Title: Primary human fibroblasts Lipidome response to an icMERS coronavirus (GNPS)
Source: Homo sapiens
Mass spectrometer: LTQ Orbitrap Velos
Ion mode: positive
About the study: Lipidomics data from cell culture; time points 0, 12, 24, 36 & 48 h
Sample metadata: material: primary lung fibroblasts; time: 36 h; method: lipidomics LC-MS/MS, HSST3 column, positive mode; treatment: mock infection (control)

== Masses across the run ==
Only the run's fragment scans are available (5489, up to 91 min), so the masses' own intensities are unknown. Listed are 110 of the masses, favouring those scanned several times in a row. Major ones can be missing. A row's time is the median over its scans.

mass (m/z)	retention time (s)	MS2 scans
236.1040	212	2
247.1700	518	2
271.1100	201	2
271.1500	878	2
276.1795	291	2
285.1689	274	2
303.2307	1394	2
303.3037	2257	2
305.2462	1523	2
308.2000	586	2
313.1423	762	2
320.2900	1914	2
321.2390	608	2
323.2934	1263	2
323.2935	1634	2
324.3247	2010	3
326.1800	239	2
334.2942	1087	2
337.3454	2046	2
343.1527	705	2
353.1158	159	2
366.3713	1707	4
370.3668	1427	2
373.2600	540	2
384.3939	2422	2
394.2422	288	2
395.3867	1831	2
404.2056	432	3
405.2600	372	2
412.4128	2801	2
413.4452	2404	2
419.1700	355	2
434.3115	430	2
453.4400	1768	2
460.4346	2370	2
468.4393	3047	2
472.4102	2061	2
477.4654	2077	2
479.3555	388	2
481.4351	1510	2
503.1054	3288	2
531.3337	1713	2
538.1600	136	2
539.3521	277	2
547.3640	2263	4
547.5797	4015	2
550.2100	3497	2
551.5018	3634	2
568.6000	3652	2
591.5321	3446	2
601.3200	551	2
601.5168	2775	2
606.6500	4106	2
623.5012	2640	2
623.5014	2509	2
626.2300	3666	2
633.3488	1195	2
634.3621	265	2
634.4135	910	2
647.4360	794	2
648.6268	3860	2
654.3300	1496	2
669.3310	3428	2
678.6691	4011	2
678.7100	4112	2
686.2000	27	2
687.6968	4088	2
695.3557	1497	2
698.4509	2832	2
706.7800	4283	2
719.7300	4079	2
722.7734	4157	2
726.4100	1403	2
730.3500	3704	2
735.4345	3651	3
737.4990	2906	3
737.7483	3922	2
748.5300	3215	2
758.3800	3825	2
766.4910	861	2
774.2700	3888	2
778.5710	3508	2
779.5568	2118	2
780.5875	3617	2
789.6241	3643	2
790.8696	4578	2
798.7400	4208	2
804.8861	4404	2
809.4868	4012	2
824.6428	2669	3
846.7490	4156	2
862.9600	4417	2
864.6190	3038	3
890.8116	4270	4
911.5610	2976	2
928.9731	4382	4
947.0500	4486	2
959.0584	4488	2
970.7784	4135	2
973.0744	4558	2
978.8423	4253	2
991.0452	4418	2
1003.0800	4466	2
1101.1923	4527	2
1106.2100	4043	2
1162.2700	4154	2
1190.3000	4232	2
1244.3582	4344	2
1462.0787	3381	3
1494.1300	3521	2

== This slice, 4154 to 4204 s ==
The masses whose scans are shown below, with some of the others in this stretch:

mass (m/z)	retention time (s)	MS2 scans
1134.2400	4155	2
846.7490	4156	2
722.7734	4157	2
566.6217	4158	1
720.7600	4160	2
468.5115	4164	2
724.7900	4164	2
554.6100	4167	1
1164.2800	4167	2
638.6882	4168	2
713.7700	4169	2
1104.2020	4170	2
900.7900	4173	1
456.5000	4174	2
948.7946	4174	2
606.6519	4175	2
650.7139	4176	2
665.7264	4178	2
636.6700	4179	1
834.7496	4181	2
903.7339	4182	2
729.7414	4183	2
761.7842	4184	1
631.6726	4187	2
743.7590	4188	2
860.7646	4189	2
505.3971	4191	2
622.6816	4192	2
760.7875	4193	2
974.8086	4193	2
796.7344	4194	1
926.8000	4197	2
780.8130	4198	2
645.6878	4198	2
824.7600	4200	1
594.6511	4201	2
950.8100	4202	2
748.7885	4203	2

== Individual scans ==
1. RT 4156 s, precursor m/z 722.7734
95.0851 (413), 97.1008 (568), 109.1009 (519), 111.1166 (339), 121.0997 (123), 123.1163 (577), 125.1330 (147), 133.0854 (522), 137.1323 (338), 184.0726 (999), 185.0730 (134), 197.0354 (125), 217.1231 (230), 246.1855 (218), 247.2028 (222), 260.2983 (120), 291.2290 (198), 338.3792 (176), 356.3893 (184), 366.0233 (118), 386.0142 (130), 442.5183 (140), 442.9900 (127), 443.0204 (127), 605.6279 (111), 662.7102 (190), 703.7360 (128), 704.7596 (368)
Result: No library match. No confident formula. Low-mass fragments fit 137.1323 C10H17+, 125.1330 C9H17+, 123.1163 C9H15+, 111.1166 C8H15+, 109.1009 C8H13+, 97.1008 C7H13+, 95.0851 C7H11+.

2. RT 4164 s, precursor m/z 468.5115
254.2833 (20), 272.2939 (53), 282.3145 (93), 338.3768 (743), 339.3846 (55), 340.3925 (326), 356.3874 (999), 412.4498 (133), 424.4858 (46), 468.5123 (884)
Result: Best ion formula, uncertain: C31H66NO+.
Fragment ions:
m/z 272.2939 C17H38NO+
m/z 282.3145 C19H40N+
m/z 338.3768 C23H48N+
m/z 340.3925 C23H50N+
m/z 356.3874 C23H50NO+
m/z 412.4498 C27H58NO+ loss of C4H8
m/z 424.4858 C29H62N+ loss of C2H4O
m/z 468.5123 precursor

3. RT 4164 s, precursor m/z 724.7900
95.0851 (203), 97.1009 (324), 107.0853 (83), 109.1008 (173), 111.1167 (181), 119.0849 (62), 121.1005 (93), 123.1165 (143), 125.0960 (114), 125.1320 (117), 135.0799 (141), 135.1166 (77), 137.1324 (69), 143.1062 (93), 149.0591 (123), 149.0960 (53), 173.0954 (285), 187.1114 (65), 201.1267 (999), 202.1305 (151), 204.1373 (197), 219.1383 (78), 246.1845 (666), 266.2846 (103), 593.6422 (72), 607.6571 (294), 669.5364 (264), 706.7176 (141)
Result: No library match. No confident formula. Low-mass fragments fit 149.0960 C10H13O+, 137.1324 C10H17+, 135.1166 C10H15+, 125.1320 C9H17+, 123.1165 C9H15+, 121.1005 C9H13+, 119.0849 C9H11+, 111.1167 C8H15+, 109.1008 C8H13+, 107.0853 C8H11+, 97.1009 C7H13+, 95.0851 C7H11+.

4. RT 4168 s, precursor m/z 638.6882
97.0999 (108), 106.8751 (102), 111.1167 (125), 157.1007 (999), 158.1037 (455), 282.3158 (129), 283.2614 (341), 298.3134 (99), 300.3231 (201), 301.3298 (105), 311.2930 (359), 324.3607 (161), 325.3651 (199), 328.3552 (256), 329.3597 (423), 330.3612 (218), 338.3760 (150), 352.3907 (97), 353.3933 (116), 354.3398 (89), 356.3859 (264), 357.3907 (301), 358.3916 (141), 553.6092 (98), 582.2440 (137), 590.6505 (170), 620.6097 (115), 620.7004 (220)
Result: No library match. No confident formula. Low-mass fragments fit 157.1007 C12H13+, 111.1167 C8H15+, 97.0999 C7H13+.

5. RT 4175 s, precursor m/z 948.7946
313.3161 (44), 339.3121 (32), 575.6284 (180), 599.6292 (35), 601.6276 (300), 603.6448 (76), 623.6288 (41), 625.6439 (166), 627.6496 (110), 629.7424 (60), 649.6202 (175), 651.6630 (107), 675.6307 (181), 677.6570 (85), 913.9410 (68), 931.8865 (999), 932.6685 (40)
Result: Best ion formula, uncertain: C61H106NO6+.

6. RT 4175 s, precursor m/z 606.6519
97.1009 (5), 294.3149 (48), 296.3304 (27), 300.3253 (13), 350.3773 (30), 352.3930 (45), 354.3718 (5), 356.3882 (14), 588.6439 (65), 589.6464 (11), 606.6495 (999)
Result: Best ion formula, uncertain: C41H84NO+.
Fragment ions:
m/z 97.1009 C7H13+
m/z 294.3149 C20H40N+
m/z 296.3304 C20H42N+
m/z 300.3253 C19H42NO+
m/z 350.3773 C24H48N+
m/z 352.3930 C24H50N+
m/z 354.3718 C23H48NO+
m/z 356.3882 C23H50NO+
m/z 588.6439 C41H82N+ loss of H2O
m/z 606.6495 precursor
Ranked candidates for C41H83NO [M+H]+:
CCCCCCCCC=CCCCCCCCC[N+](C)([O-])CCCCCCCCCCCCCCCCCCCCCC (in silico), p=0.19
not listed, p=0.81

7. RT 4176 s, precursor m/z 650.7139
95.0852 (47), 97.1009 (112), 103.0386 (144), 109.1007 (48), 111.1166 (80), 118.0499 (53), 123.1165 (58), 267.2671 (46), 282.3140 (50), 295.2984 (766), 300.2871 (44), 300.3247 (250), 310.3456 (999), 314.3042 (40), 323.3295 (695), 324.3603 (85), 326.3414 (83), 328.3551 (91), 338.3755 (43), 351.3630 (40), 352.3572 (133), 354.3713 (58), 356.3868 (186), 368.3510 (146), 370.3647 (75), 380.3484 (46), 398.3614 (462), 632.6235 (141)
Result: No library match. Tentative formulas, best first: C44H92NO+, score 0.21. Low-mass fragments fit 123.1165 C9H15+, 118.0499 C4H8NO3+, 111.1166 C8H15+, 103.0386 C4H7O3+, 97.1009 C7H13+.

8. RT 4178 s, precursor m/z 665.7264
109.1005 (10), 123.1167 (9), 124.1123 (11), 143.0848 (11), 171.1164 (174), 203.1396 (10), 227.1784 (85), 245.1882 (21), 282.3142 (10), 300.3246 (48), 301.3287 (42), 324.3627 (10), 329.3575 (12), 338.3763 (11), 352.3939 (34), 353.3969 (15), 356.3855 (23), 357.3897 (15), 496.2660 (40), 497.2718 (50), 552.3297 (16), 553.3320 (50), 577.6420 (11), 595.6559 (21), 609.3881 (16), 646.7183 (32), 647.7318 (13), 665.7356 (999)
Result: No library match. Tentative formulas, best first: C44H93N2O+, score 0.11. Low-mass fragments fit 171.1164 C13H15+, 143.0848 C11H11+, 124.1123 C8H14N+, 123.1167 C9H15+, 109.1005 C8H13+.

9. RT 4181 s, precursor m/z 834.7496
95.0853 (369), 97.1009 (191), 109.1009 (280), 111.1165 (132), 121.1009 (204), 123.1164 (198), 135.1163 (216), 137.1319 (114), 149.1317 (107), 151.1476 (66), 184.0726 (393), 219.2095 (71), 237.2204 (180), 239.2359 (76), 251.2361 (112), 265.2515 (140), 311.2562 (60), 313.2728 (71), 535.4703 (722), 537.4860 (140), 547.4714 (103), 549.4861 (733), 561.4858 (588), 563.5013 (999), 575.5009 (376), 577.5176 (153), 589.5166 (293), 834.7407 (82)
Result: Level 3: TG 49:2 | C52H96O6 | [M+NH4]+.
Fragment ions:
m/z 95.0853 C7H11+
m/z 97.1009 C7H13+
m/z 109.1009 C8H13+
m/z 111.1165 C8H15+
m/z 121.1009 C9H13+
m/z 123.1164 C9H15+
m/z 135.1163 C10H15+
m/z 137.1319 C10H17+
m/z 149.1317 C11H17+
m/z 151.1476 C11H19+
m/z 219.2095 C16H27+
m/z 237.2204 C16H29O+
m/z 239.2359 C16H31O+
m/z 251.2361 C17H31O+
m/z 265.2515 C18H33O+
m/z 311.2562 C19H35O3+
m/z 313.2728 C19H37O3+
m/z 535.4703 C34H63O4+
m/z 537.4860 C34H65O4+
m/z 547.4714 C35H63O4+
m/z 549.4861 C35H65O4+
m/z 561.4858 C36H65O4+
m/z 563.5013 C36H67O4+
m/z 575.5009 C37H67O4+
m/z 577.5176 C37H69O4+
m/z 589.5166 C38H69O4+

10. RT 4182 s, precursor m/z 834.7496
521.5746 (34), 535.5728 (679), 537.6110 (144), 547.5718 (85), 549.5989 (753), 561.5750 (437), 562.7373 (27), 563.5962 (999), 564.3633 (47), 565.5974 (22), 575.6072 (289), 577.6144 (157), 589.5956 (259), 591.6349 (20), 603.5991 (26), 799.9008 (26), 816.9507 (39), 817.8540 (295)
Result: Composition C52H100NO6+; not identified further. Class: Glycerolipids. A better scan would help confirm this.
Fragment ions:
m/z 549.5989 C38H77O+
m/z 575.6072 C40H79O+

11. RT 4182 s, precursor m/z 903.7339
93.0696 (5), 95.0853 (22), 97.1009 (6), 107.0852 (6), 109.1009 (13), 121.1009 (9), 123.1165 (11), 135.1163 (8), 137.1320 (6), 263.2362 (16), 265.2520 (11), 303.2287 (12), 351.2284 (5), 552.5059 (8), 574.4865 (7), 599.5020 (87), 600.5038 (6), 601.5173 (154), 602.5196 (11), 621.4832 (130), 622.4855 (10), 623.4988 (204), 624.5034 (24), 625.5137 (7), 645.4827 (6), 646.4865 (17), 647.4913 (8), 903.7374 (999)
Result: Likely formula C57H100O6 ([M+Na]+, ion C57H100NaO6+). Class: Glycerolipids.
Fragment ions:
m/z 95.0853 C7H11+
m/z 109.1009 C8H13+
m/z 121.1009 C9H13+
m/z 123.1165 C9H15+
m/z 263.2362 C18H31O+
m/z 265.2520 C18H33O+
m/z 303.2287 C18H32NaO2+
m/z 903.7374 precursor

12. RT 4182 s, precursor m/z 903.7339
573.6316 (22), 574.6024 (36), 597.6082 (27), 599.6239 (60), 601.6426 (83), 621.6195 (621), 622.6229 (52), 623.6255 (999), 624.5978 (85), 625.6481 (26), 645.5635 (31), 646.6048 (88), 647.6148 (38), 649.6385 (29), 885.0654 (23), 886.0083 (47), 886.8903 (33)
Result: Composition C57H100NaO6+; not identified further. A better scan would help confirm this.

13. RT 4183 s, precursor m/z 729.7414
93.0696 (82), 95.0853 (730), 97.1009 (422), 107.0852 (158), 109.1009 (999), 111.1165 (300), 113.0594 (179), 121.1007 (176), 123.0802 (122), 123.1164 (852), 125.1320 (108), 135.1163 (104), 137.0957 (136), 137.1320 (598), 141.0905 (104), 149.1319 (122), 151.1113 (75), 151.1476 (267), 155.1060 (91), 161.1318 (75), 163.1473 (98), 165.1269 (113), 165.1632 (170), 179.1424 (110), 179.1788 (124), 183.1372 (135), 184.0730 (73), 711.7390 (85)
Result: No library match. Tentative formulas, best first: C50H97O2+, score 0.31. Low-mass fragments fit 165.1632 C12H21+, 163.1473 C12H19+, 161.1318 C12H17+, 151.1476 C11H19+, 149.1319 C11H17+, 137.1320 C10H17+, 135.1163 C10H15+, 125.1320 C9H17+, 123.1164 C9H15+, 121.1007 C9H13+, 111.1165 C8H15+, 109.1009 C8H13+, 107.0852 C8H11+, 97.1009 C7H13+, 95.0853 C7H11+, 93.0696 C7H9+.

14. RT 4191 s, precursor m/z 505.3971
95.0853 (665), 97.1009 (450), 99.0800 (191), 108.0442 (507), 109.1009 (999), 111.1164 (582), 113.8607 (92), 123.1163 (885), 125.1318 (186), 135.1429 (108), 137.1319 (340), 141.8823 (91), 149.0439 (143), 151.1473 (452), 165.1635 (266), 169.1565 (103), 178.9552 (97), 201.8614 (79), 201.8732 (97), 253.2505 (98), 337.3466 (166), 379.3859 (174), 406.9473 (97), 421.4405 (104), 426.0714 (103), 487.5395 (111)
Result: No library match. Tentative formulas, best first: C30H53N2O4+, score 0.48. Low-mass fragments fit 165.1635 C12H21+, 151.1473 C11H19+, 137.1319 C10H17+, 125.1318 C9H17+, 123.1163 C9H15+, 111.1164 C8H15+, 109.1009 C8H13+, 97.1009 C7H13+, 95.0853 C7H11+.

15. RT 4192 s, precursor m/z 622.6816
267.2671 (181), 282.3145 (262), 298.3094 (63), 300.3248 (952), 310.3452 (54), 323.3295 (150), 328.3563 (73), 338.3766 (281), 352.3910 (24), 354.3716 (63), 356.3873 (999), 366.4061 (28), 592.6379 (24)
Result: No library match. Tentative formulas, best first: C42H88NO+, score 0.74. Assuming C42H88NO+: fragments: 356.3873 C23H50NO+, 354.3716 C23H48NO+, 338.3766 C23H48N+, 328.3563 C21H46NO+, 323.3295 C22H43O+, 310.3452 C21H44N+, 300.3248 C19H42NO+, 298.3094 C19H40NO+, 282.3145 C19H40N+, 267.2671 C18H35O+.

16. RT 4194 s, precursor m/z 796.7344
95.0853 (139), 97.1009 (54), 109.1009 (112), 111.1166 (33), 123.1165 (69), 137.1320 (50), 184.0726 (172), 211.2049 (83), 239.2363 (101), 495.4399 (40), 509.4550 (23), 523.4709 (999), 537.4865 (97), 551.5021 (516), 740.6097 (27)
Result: Level 3: TG 46:0 | C49H94O6 | [M+NH4]+.
Fragment ions:
m/z 95.0853 C7H11+
m/z 97.1009 C7H13+
m/z 109.1009 C8H13+
m/z 123.1165 C9H15+
m/z 137.1320 C10H17+
m/z 211.2049 C14H27O+
m/z 239.2363 C16H31O+
m/z 523.4709 C33H63O4+
m/z 537.4865 C34H65O4+
m/z 551.5021 C35H67O4+

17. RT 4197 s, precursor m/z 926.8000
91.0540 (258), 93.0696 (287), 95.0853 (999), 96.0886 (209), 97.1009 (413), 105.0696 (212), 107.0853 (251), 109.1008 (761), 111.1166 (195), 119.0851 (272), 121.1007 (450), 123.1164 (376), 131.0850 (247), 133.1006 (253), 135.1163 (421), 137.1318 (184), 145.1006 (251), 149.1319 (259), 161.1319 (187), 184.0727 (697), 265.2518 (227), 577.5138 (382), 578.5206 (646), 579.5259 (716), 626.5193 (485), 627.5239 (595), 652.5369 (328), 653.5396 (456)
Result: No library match. No confident formula. Low-mass fragments fit 161.1319 C12H17+, 149.1319 C11H17+, 145.1006 C11H13+, 137.1318 C10H17+, 135.1163 C10H15+, 133.1006 C10H13+, 131.0850 C10H11+, 123.1164 C9H15+, 121.1007 C9H13+, 119.0851 C9H11+, 111.1166 C8H15+, 109.1008 C8H13+, 107.0853 C8H11+, 105.0696 C8H9+, 97.1009 C7H13+, 95.0853 C7H11+, 93.0696 C7H9+, 91.0540 C7H7+. Commonly read as 91.0540 (benzyl or tropylium), though other structures fit.

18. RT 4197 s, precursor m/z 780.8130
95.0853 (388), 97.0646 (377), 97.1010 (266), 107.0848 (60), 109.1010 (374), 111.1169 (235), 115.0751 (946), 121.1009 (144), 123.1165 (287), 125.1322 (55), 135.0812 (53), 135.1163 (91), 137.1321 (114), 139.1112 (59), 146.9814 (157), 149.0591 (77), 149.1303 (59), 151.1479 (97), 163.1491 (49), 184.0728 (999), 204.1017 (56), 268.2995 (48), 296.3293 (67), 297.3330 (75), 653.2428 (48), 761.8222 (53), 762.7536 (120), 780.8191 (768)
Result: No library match. No confident formula. Low-mass fragments fit 151.1479 C11H19+, 137.1321 C10H17+, 135.1163 C10H15+, 125.1322 C9H17+, 123.1165 C9H15+, 121.1009 C9H13+, 111.1169 C8H15+, 109.1010 C8H13+, 107.0848 C8H11+, 97.1010 C7H13+, 95.0853 C7H11+.

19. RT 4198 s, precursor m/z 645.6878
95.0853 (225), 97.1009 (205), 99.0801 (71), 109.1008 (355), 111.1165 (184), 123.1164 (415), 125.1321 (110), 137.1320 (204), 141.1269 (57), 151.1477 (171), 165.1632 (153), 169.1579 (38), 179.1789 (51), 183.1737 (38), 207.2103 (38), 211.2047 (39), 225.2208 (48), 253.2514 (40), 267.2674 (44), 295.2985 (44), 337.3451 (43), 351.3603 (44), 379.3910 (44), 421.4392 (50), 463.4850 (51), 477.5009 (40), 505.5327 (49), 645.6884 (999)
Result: Best ion formula, uncertain: C45H89O+.
Fragment ions:
m/z 95.0853 C7H11+
m/z 97.1009 C7H13+
m/z 99.0801 C6H11O+
m/z 109.1008 C8H13+
m/z 111.1165 C8H15+
m/z 123.1164 C9H15+
m/z 125.1321 C9H17+
m/z 137.1320 C10H17+
m/z 141.1269 C9H17O+
m/z 151.1477 C11H19+
m/z 165.1632 C12H21+
m/z 169.1579 C11H21O+
m/z 179.1789 C13H23+
m/z 183.1737 C12H23O+
m/z 207.2103 C15H27+
m/z 211.2047 C14H27O+
m/z 225.2208 C15H29O+
m/z 253.2514 C17H33O+
m/z 267.2674 C18H35O+
m/z 295.2985 C20H39O+
m/z 337.3451 C23H45O+
m/z 351.3603 C24H47O+
m/z 379.3910 C26H51O+
m/z 421.4392 C29H57O+
m/z 463.4850 C32H63O+
m/z 477.5009 C33H65O+
m/z 505.5327 C35H69O+
m/z 645.6884 precursor

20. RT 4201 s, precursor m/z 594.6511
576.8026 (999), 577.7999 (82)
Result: Best ion formula, uncertain: C40H84NO+.

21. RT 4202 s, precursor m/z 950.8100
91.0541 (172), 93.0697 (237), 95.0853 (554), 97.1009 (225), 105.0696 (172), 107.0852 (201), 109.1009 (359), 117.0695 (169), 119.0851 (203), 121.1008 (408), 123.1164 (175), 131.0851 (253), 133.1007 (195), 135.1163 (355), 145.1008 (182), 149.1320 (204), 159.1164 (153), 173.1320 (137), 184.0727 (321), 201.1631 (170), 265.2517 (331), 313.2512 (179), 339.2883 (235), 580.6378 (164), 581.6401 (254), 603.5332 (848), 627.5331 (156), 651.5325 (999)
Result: Lipid: TG 58:7 (C61H104O6, [M+NH4]+).
Fragment ions:
m/z 91.0541 C7H7+
m/z 93.0697 C7H9+
m/z 95.0853 C7H11+
m/z 97.1009 C7H13+
m/z 105.0696 C8H9+
m/z 107.0852 C8H11+
m/z 109.1009 C8H13+
m/z 117.0695 C9H9+
m/z 119.0851 C9H11+
m/z 121.1008 C9H13+
m/z 123.1164 C9H15+
m/z 131.0851 C10H11+
m/z 133.1007 C10H13+
m/z 135.1163 C10H15+
m/z 145.1008 C11H13+
m/z 149.1320 C11H17+
m/z 159.1164 C12H15+
m/z 173.1320 C13H17+
m/z 201.1631 C15H21+
m/z 265.2517 C18H33O+
m/z 313.2512 C22H33O+
m/z 339.2883 C21H39O3+
m/z 580.6378 C39H82NO+
m/z 603.5332 C39H71O4+
m/z 627.5331 C41H71O4+
m/z 651.5325 C43H71O4+

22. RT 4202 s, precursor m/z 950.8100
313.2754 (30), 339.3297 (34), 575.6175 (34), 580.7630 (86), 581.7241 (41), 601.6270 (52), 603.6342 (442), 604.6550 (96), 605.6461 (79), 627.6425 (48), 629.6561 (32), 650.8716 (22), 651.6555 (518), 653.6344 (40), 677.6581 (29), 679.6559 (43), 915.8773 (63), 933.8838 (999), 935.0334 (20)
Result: Composition C61H108NO6+; not identified further. A better scan would help confirm this. Some main peaks are unassigned, so the spectrum may be mixed.

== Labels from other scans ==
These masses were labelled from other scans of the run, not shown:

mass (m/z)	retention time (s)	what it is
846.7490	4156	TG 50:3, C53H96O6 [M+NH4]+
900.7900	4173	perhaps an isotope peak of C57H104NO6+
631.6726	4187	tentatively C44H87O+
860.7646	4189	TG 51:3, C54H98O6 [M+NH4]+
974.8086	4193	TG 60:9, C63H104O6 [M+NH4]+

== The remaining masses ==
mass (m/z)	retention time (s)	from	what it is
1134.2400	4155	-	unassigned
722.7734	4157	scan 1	unassigned
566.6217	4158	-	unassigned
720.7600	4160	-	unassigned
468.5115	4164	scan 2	tentatively C31H66NO+
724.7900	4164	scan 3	unassigned
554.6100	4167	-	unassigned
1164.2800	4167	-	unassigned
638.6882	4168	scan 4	unassigned
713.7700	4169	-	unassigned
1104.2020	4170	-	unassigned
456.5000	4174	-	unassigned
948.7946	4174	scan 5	tentatively C61H106NO6+
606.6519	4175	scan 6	tentatively C41H84NO+
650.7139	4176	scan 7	unassigned
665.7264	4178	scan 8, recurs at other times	unassigned (perhaps background, or a peak's tail)
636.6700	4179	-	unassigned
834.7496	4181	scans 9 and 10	TG 49:2, C52H96O6 [M+NH4]+
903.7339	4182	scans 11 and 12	probably C57H100O6 [M+Na]+
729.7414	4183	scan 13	unassigned
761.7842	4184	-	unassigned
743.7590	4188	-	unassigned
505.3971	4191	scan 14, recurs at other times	unassigned (perhaps background, or a peak's tail)
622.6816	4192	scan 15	unassigned
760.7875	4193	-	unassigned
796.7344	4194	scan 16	TG 46:0, C49H94O6 [M+NH4]+
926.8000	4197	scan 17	unassigned
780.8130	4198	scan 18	unassigned
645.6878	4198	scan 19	tentatively C45H89O+
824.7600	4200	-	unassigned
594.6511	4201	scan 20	tentatively C40H84NO+
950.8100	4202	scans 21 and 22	TG 58:7, C61H104O6 [M+NH4]+
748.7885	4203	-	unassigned